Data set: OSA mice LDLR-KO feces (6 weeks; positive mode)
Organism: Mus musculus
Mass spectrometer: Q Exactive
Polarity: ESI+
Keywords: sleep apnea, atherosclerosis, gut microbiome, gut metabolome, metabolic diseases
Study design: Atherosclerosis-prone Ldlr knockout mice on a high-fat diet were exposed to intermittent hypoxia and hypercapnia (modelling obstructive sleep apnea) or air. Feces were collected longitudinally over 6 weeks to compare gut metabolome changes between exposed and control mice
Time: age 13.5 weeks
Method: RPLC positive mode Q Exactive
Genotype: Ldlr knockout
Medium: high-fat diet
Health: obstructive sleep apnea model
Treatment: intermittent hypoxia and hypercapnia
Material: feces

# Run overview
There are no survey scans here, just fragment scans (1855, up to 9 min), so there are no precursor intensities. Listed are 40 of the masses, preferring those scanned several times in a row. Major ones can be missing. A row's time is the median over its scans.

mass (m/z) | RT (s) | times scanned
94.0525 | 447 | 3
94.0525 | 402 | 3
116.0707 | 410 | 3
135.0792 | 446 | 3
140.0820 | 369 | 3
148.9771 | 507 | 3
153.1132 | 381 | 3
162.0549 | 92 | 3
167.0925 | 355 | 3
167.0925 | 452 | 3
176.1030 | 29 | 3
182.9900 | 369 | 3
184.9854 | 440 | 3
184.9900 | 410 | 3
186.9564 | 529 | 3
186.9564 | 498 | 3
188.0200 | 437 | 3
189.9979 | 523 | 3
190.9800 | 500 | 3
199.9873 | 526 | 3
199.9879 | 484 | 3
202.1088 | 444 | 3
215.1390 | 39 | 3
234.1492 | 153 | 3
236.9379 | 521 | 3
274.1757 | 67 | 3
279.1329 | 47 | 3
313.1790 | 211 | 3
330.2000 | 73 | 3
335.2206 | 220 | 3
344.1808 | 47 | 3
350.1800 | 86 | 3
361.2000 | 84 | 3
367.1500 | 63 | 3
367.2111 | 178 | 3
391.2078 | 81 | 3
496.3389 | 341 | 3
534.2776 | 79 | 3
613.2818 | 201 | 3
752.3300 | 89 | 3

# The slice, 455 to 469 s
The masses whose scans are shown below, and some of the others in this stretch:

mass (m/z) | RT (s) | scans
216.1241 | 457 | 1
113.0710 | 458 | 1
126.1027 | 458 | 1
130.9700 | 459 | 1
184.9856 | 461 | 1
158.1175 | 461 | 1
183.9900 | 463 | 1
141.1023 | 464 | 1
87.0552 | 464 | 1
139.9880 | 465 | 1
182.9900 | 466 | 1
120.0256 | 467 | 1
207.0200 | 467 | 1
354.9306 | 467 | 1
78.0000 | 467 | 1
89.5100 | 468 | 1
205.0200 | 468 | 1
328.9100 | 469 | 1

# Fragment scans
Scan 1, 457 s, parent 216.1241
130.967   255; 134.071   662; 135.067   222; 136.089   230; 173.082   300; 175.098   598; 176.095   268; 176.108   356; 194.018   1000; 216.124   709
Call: Ion formula probably C11H14N5+. The call may need more than this one scan.

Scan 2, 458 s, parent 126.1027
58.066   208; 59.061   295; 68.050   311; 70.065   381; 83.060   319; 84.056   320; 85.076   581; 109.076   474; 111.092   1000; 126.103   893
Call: Ion formula C6H12N3+; adduct and structure open.
Assigned peaks:
  m/z 126.103 C6H12N3+ (precursor)
  m/z 109.076 C6H9N2+ loss of NH3
  m/z 85.076 C4H9N2+ loss of C2H3N
  m/z 84.056 C3H6N3+ loss of C3H6
  m/z 83.060 C4H7N2+ loss of C2H5N
  m/z 70.065 C4H8N+ loss of C2H4N2
  m/z 68.050 C4H6N+ loss of C2H6N2
  m/z 59.061 C2H7N2+ loss of C4H5N
  m/z 58.066 C3H8N+ loss of C3H4N2

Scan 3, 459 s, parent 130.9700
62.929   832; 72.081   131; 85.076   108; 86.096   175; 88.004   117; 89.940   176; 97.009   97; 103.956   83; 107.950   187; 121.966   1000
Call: Unassigned.

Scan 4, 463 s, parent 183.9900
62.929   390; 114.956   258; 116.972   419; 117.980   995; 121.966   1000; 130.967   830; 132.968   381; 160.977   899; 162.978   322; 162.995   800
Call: Reads as inorganic or metal-containing ion.

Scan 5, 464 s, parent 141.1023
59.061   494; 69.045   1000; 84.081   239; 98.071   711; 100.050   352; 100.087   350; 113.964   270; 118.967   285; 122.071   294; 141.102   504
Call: C7H13N2O+; most likely C7H12N2O as [M+H]+. No structure assigned.
Assigned peaks:
  m/z 141.102 C7H13N2O+ (precursor)
  m/z 84.081 C5H10N+ loss of C2H3NO
  m/z 69.045 C3H5N2+ loss of C4H8O
  m/z 59.061 C2H7N2+ loss of C5H6O

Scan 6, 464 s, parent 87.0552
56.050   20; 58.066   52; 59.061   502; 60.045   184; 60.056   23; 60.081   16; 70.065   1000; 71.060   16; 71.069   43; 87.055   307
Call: C3H7N2O+; most likely C3H6N2O as [M+H]+. No structure assigned.

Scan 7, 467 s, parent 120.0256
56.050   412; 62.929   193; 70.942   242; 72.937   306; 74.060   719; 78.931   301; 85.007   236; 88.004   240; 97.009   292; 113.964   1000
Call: Reads as inorganic or metal-containing ion. A better scan would help confirm this.

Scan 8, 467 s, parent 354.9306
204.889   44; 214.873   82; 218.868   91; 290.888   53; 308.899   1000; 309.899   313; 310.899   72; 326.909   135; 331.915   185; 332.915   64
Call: Reads as inorganic or metal-containing ion.

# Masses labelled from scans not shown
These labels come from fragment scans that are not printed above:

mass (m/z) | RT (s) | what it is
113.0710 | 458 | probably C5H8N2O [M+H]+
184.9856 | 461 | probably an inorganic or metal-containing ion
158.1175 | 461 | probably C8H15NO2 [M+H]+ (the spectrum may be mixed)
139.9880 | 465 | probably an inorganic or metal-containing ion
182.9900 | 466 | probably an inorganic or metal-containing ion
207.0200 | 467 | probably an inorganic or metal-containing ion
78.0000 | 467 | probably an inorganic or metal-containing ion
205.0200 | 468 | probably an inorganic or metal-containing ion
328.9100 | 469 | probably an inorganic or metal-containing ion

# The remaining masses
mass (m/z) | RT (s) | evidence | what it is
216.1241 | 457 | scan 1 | tentatively C11H14N5+
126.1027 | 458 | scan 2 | C6H12N3+
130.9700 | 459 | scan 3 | unassigned
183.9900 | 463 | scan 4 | probably an inorganic or metal-containing ion
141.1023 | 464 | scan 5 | probably C7H12N2O [M+H]+
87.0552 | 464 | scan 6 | probably C3H6N2O [M+H]+
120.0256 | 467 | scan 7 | probably an inorganic or metal-containing ion
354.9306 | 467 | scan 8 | probably an inorganic or metal-containing ion
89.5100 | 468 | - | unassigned